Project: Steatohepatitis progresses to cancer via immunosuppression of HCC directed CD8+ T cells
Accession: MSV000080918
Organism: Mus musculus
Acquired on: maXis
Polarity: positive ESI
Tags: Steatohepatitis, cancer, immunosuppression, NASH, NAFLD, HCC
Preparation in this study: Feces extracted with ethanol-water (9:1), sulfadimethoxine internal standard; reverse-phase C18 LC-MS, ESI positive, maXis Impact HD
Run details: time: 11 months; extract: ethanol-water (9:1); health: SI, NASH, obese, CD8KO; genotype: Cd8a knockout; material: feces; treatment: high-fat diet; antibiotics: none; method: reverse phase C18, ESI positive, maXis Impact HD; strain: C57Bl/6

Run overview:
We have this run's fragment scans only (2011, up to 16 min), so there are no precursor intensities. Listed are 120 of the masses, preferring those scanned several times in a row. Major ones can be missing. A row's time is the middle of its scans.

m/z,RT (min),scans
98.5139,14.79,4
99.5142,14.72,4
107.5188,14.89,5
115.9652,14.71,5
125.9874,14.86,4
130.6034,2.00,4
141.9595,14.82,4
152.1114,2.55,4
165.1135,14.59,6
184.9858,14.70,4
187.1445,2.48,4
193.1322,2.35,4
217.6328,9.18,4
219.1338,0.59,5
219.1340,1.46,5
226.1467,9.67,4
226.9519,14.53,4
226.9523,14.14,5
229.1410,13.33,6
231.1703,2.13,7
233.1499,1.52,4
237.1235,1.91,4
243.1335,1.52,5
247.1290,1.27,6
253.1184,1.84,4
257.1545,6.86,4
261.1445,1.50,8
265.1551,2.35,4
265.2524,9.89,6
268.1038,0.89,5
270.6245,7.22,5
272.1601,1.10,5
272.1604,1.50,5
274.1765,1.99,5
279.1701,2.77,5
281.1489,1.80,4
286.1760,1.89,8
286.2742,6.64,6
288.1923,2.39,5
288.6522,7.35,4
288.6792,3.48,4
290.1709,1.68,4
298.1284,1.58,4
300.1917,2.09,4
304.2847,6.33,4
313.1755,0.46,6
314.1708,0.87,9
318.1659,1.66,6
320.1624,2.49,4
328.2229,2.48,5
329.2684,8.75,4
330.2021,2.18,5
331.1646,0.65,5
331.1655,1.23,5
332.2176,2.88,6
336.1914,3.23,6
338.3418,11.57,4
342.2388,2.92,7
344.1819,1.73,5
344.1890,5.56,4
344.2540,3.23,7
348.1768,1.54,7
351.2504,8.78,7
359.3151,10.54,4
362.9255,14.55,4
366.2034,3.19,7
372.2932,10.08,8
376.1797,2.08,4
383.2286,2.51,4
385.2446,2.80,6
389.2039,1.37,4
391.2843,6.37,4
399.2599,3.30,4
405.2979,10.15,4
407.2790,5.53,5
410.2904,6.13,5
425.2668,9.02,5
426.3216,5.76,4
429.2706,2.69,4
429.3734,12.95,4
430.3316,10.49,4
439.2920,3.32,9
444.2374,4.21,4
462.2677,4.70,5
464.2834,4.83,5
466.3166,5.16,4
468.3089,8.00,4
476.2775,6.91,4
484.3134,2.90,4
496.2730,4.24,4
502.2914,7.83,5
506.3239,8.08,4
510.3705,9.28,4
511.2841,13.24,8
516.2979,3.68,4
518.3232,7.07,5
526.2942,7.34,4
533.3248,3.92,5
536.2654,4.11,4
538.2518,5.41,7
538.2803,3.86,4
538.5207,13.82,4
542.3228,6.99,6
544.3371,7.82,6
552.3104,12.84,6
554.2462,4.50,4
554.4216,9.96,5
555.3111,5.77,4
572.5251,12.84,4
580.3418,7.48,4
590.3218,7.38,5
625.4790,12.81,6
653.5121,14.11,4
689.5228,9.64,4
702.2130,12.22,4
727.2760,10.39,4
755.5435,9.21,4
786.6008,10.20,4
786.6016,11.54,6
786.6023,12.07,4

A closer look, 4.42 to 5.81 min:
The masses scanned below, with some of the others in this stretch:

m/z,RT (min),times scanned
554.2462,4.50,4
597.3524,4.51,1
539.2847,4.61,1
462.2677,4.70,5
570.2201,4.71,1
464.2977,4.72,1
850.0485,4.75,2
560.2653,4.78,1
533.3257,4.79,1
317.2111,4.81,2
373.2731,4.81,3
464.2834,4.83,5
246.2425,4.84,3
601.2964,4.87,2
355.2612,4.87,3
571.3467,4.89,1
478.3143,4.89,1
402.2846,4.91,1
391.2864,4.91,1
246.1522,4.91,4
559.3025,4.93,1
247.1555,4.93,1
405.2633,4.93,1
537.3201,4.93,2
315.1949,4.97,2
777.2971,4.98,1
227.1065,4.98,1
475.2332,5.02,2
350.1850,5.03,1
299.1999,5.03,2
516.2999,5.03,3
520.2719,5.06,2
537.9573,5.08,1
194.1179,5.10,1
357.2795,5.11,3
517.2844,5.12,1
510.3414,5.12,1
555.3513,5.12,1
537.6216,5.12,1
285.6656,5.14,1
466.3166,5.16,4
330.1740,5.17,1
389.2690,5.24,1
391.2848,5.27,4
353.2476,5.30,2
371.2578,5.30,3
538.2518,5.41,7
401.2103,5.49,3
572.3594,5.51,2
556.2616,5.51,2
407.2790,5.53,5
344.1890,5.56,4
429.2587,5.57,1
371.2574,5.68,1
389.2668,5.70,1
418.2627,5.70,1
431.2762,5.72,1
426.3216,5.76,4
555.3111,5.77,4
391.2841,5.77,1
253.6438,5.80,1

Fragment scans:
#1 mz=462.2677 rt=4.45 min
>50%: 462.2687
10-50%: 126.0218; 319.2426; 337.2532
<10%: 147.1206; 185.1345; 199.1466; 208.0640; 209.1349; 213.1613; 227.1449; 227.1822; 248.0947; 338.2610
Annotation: Ion formula C26H40NO4S+; adduct and structure open. Confidence 0.96. Likely class: Steroids and steroid derivatives.
Peaks: 462.2687 = C26H40NO4S+ (precursor); 338.2610 = C24H34O+•; 337.2532 = C24H33O+ loss of C2H7NO3S; 319.2426 = C24H31+; 248.0947 = C10H18NO4S+; 227.1449 = C16H19O+; 208.0640 = C7H14NO4S+; 147.1206 = C8H19S+; 126.0218 = C2H8NO3S+

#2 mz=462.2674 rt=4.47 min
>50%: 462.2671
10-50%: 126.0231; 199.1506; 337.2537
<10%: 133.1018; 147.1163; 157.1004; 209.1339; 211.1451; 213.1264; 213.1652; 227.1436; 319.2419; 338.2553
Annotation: Ion formula C26H40NO4S+; adduct and structure open. Confidence 0.97.
Peaks: 462.2671 = C26H40NO4S+ (precursor); 337.2537 = C24H33O+ loss of C2H7NO3S; 319.2419 = C24H31+; 227.1436 = C16H19O+; 213.1652 = C16H21+; 209.1339 = C16H17+; 133.1018 = C10H13+; 126.0231 = C2H8NO3S+

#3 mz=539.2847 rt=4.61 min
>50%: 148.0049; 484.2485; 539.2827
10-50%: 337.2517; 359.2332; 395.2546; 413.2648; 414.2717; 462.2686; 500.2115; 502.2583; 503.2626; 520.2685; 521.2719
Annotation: Ion formula C26H45NNaO7S+; adduct and structure open. What was isolated is the M+1 isotope of that ion.

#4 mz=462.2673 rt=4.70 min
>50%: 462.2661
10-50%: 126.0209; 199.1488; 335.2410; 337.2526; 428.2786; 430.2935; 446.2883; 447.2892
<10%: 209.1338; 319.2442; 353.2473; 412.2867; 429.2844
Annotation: Tentative composition C26H40NO4S+.

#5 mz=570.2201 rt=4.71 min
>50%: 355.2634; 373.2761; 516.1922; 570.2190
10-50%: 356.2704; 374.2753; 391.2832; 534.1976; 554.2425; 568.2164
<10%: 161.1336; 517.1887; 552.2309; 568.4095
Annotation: Losses from the precursor: 3 H2O to 516.1922. Low-mass fragments fit 161.1336 C12H17+.

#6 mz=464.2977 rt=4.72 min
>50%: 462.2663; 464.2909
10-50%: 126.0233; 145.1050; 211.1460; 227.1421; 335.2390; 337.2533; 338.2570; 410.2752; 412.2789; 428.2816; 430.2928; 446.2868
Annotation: Not annotated.

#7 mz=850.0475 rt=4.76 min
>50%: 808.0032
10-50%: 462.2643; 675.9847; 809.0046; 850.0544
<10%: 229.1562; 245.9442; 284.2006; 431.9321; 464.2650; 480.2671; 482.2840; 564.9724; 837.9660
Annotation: Losses from the precursor: C3H6 to 808.0032.

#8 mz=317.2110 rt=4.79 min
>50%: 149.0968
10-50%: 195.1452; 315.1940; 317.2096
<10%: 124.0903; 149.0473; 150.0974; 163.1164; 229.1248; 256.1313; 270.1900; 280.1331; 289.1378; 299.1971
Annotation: Ion formula C20H29O3+; adduct and structure open. Confidence 0.97.
Possible structures for C20H28O3 [M+H]+ (probability): Cinerin i, CC=CCC1=C(C)C(OC(=O)C2C(C=C(C)C)C2(C)C)CC1=O (32%); 12-Hydroxydehydroabietic Acid, CC(C)c1cc2c(cc1O)C1(C)CCCC(C)(C(=O)O)C1CC2 (10%); other (58%)
Peaks: 317.2096 = C20H29O3+ (precursor); 149.0968 = C10H13O+ loss of C10H16O2

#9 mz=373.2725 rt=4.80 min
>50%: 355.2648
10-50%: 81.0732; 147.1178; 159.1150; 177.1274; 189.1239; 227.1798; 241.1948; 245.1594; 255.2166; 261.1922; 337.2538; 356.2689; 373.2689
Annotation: Ion formula C24H37O3+; adduct and structure open. Confidence 0.96. Likely class: Steroids and steroid derivatives.
Peaks: 355.2648 = C24H35O2+ loss of H2O; 337.2538 = C24H33O+ loss of 2 H2O; 241.1948 = C18H25+ loss of C6H12O3; 227.1798 = C17H23+ loss of C7H14O3; 177.1274 = C12H17O+ loss of C12H20O2; 147.1178 = C11H15+

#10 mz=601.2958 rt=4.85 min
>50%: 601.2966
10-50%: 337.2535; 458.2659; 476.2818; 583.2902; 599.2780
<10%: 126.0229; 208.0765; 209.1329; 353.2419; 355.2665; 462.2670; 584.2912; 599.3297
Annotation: Unknown.

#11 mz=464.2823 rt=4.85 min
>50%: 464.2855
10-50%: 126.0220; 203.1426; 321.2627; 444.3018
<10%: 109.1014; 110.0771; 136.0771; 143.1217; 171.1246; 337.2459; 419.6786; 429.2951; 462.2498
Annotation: Tentative composition C26H42NO4S+.

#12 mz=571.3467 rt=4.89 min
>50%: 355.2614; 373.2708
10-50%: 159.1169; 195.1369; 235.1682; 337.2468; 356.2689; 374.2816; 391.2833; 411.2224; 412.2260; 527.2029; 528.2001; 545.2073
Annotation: Ion formula C30H51O10+; adduct and structure open.

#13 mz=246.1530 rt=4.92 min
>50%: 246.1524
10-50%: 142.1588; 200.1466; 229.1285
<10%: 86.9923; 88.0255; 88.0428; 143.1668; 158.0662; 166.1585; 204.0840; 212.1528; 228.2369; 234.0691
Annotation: Tentative composition C12H24NO2S+.

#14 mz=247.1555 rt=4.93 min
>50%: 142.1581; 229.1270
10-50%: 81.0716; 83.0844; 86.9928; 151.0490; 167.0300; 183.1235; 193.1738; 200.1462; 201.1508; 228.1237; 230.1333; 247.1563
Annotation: Tentative composition C12H24NO2S+. What was isolated is the M+1 isotope of that ion.

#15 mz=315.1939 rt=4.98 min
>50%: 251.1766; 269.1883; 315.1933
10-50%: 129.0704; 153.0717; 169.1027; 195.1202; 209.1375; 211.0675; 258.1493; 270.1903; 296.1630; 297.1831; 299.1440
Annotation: No annotation.

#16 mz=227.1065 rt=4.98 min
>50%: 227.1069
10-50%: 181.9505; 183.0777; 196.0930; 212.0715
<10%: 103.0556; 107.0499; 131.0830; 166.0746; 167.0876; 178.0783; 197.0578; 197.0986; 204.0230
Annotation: Tentative composition C15H15O2+. This spectrum alone may not be enough to confirm it.

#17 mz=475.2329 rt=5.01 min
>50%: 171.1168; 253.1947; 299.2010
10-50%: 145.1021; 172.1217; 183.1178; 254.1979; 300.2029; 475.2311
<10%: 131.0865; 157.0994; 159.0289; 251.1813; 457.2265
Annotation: C26H35O8+; most likely C26H34O8 as [M+H]+. No structure assigned. Confidence 0.90.
Peaks: 475.2311 = C26H35O8+ (precursor); 457.2265 = C26H33O7+ loss of H2O; 299.2010 = C20H27O2+ loss of C6H8O6; 253.1947 = C19H25+; 183.1178 = C14H15+; 171.1168 = C13H15+; 159.0289 = C6H7O5+; 145.1021 = C11H13+; 131.0865 = C10H11+

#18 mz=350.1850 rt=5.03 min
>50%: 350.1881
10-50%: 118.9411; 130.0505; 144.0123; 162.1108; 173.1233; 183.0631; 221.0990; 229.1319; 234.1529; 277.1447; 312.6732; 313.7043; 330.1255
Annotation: Low-mass fragments fit 130.0505 C5H8NO3+.

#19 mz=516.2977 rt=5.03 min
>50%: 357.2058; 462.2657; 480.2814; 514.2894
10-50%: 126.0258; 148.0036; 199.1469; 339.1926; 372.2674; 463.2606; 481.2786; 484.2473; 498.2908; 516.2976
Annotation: Ion formula C26H46NO7S+; adduct and structure open.

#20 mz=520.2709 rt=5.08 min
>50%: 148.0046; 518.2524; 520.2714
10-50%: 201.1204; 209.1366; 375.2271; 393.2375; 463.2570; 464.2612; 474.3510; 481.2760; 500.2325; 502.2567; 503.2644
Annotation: Tentative composition C26H43NNaO6S+.

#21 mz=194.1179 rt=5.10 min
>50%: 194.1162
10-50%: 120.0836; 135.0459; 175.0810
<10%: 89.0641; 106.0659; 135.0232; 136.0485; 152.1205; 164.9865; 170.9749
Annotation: Losses from the precursor: C3H9N to 135.0459. Low-mass fragments fit 106.0659 C7H8N+.

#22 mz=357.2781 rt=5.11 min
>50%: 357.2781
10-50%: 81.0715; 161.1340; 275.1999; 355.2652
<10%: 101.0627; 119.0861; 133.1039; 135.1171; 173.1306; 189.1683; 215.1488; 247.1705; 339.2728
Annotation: Ion formula C24H37O2+; adduct and structure open.

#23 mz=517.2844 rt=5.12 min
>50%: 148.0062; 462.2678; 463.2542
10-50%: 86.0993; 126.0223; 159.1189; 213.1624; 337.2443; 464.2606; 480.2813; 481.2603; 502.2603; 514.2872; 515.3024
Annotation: Tentative composition C26H45O8S+. This scan alone may not settle the call.

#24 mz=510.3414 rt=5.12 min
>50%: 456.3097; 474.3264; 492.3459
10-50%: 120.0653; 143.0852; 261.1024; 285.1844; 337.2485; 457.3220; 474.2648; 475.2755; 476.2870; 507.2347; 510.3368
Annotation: [M+H]+ of C28H47NO7; a weak lead is Thr-CA, CC(O)C(NC(=O)CCC(C)C1CCC2C3C(O)CC4CC(O)CCC4(C)C3CC(O)C12C)C(=O)O or something close to it.

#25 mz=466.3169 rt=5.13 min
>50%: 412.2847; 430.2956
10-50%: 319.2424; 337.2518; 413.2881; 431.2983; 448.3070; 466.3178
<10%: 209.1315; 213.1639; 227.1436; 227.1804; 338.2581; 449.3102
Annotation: [M+H]+ of glycocholic acid (C26H43NO6); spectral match. CC(CCC(=O)NCC(=O)O)C1CCC2C3C(O)CC4CC(O)CCC4(C)C3CC(O)C12C.
Peaks: 466.3178 = C26H44NO6+ (precursor); 448.3070 = C26H42NO5+ loss of H2O; 430.2956 = C26H40NO4+ loss of 2 H2O; 412.2847 = C26H38NO3+ loss of 3 H2O; 319.2424 = C24H31+; 227.1804 = C17H23+; 227.1436 = C16H19O+; 213.1639 = C16H21+

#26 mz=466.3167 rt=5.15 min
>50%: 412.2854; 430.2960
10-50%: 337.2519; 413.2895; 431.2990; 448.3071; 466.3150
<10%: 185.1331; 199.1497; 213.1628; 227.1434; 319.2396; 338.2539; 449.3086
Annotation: Level 2: glycocholic acid | C26H43NO6 | [M+H]+ | CC(CCC(=O)NCC(=O)O)C1CCC2C3C(O)CC4CC(O)CCC4(C)C3CC(O)C12C.
Peaks: 466.3150 = C26H44NO6+ (precursor); 448.3071 = C26H42NO5+ loss of H2O; 430.2960 = C26H40NO4+ loss of 2 H2O; 412.2854 = C26H38NO3+ loss of 3 H2O; 227.1434 = C16H19O+; 199.1497 = C15H19+; 185.1331 = C14H17+

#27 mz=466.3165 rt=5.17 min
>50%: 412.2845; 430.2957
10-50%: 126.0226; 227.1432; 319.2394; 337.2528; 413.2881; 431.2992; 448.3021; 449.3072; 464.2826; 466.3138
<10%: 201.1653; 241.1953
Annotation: Putatively glycocholic acid (C26H43NO6, [M+H]+): CC(CCC(=O)NCC(=O)O)C1CCC2C3C(O)CC4CC(O)CCC4(C)C3CC(O)C12C.
Peaks: 466.3138 = C26H44NO6+ (precursor); 430.2957 = C26H40NO4+ loss of 2 H2O; 412.2845 = C26H38NO3+ loss of 3 H2O; 337.2528 = C24H33O+; 241.1953 = C18H25+; 227.1432 = C16H19O+; 201.1653 = C15H21+

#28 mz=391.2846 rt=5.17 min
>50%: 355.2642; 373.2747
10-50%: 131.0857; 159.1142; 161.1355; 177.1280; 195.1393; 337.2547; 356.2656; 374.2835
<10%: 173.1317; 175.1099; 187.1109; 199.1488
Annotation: Ion formula C24H39O4+; adduct and structure open. Confidence 1.00.
Peaks: 374.2835 = C24H38O3+•; 373.2747 = C24H37O3+ loss of H2O; 355.2642 = C24H35O2+ loss of 2 H2O; 337.2547 = C24H33O+ loss of 3 H2O; 199.1488 = C15H19+ loss of C9H20O4; 195.1393 = C12H19O2+ loss of C12H20O2; 177.1280 = C12H17O+; 131.0857 = C10H11+

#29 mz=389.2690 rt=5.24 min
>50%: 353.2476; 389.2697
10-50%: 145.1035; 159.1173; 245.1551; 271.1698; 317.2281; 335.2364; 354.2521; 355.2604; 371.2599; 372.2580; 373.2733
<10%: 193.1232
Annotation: Ion formula C24H37O4+; adduct and structure open. Confidence 1.00.
Peaks: 389.2697 = C24H37O4+ (precursor); 371.2599 = C24H35O3+ loss of H2O; 353.2476 = C24H33O2+ loss of 2 H2O; 335.2364 = C24H31O+ loss of 3 H2O; 317.2281 = C24H29+; 271.1698 = C18H23O2+ loss of C6H14O2; 245.1551 = C16H21O2+ loss of C8H16O2; 193.1232 = C12H17O2+ loss of C12H20O2; 159.1173 = C12H15+

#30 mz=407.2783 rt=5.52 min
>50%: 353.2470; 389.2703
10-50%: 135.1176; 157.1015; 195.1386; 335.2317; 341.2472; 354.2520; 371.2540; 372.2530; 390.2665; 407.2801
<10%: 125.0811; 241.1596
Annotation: Ion formula C24H39O5+; adduct and structure open. Confidence 0.99.
Peaks: 407.2801 = C24H39O5+ (precursor); 389.2703 = C24H37O4+ loss of H2O; 353.2470 = C24H33O2+ loss of 3 H2O; 341.2472 = C23H33O2+; 195.1386 = C12H19O2+; 157.1015 = C12H13+; 135.1176 = C10H15+

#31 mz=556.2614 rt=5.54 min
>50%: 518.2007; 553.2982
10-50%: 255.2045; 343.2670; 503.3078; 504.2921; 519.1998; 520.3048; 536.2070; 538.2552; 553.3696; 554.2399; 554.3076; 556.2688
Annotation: Losses from the precursor: H2O to 538.2552.

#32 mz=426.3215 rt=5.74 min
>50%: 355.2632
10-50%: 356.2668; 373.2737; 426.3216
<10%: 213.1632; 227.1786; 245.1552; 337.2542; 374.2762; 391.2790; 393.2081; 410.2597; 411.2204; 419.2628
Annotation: Neutral formula C24H40O5 ([M+NH4]+); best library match cholic acid, SMILES CC(CCC(=O)O)C1CCC2C3C(O)CC4CC(O)CCC4(C)C3CC(O)C12C. (Lipids and lipid-like molecules > Steroids and steroid derivatives).
Peaks: 426.3216 = C24H44NO5+ (precursor); 373.2737 = C24H37O3+ loss of 2 H2O + NH3; 355.2632 = C24H35O2+; 337.2542 = C24H33O+

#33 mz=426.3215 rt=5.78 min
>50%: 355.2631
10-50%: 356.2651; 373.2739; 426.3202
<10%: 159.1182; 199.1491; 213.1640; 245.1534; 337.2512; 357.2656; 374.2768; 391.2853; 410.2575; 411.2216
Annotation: cholic acid, C24H40O5, [M+NH4]+, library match (level 2). SMILES CC(CCC(=O)O)C1CCC2C3C(O)CC4CC(O)CCC4(C)C3CC(O)C12C.
Peaks: 426.3202 = C24H44NO5+ (precursor); 391.2853 = C24H39O4+ loss of H2O + NH3; 373.2739 = C24H37O3+ loss of 2 H2O + NH3; 355.2631 = C24H35O2+; 213.1640 = C16H21+; 199.1491 = C15H19+; 159.1182 = C12H15+

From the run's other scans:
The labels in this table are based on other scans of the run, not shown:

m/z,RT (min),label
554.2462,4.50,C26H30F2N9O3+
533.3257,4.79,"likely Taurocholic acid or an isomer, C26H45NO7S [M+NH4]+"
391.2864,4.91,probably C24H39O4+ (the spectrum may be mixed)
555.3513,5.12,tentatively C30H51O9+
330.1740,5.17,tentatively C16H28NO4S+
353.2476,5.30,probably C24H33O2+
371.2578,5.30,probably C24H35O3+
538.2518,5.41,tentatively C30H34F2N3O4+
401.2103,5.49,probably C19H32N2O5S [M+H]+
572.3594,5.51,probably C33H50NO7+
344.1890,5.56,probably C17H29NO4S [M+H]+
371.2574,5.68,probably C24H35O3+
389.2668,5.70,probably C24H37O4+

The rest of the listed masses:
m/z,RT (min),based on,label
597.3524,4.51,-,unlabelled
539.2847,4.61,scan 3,perhaps an isotope peak of C26H45NNaO7S+
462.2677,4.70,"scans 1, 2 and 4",C26H40NO4S+
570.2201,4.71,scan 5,unlabelled
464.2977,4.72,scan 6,unlabelled
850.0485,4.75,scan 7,unlabelled
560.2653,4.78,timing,probably [M+2Na-H]+ of the molecule that gives 533.3257 (likely Taurocholic acid or an isomer)
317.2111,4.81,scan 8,C20H29O3+
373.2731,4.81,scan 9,C24H37O3+
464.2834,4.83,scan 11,tentatively C26H42NO4S+
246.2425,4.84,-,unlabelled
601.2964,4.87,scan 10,unlabelled
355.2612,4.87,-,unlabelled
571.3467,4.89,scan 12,probably C30H51O10+
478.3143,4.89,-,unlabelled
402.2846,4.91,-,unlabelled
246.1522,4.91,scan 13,tentatively C12H24NO2S+
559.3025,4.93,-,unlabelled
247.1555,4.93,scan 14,perhaps an isotope peak of C12H24NO2S+
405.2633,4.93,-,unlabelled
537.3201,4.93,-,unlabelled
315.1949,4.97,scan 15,unlabelled
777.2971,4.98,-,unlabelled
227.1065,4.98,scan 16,tentatively C15H15O2+
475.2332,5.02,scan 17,probably C26H34O8 [M+H]+
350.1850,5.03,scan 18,unlabelled
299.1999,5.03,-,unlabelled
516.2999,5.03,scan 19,probably C26H46NO7S+
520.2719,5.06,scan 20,tentatively C26H43NNaO6S+
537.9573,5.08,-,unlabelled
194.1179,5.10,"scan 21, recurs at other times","unlabelled (perhaps background, or a peak's tail)"
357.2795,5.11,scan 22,probably C24H37O2+
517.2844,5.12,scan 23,tentatively C26H45O8S+
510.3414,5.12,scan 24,"tentatively Thr-CA or an isomer, C28H47NO7 [M+H]+"
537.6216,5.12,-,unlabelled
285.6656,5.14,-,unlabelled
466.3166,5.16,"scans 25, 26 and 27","putatively glycocholic acid, C26H43NO6 [M+H]+"
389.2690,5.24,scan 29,C24H37O4+
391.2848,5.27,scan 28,C24H39O4+
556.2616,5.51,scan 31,unlabelled
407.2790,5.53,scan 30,C24H39O5+
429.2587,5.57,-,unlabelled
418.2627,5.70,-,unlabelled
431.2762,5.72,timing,probably [M+Na]+ of the molecule that gives 426.3216 (putatively cholic acid)
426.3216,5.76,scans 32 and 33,"putatively cholic acid, C24H40O5 [M+NH4]+"
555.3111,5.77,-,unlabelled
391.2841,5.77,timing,probably [M+H-H2O]+ of the molecule that gives 426.3216 (putatively cholic acid)
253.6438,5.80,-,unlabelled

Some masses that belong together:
- At 4.79 min, 2 masses probably come from one molecule, likely Taurocholic acid or an isomer (C26H45NO7S): 533.3257 [M+NH4]+ and 560.2653 [M+2Na-H]+.
- At 5.76 min, 3 masses probably come from one molecule, putatively cholic acid (C24H40O5): 426.3216 [M+NH4]+, 431.2762 [M+Na]+ and 391.2841 [M+H-H2O]+.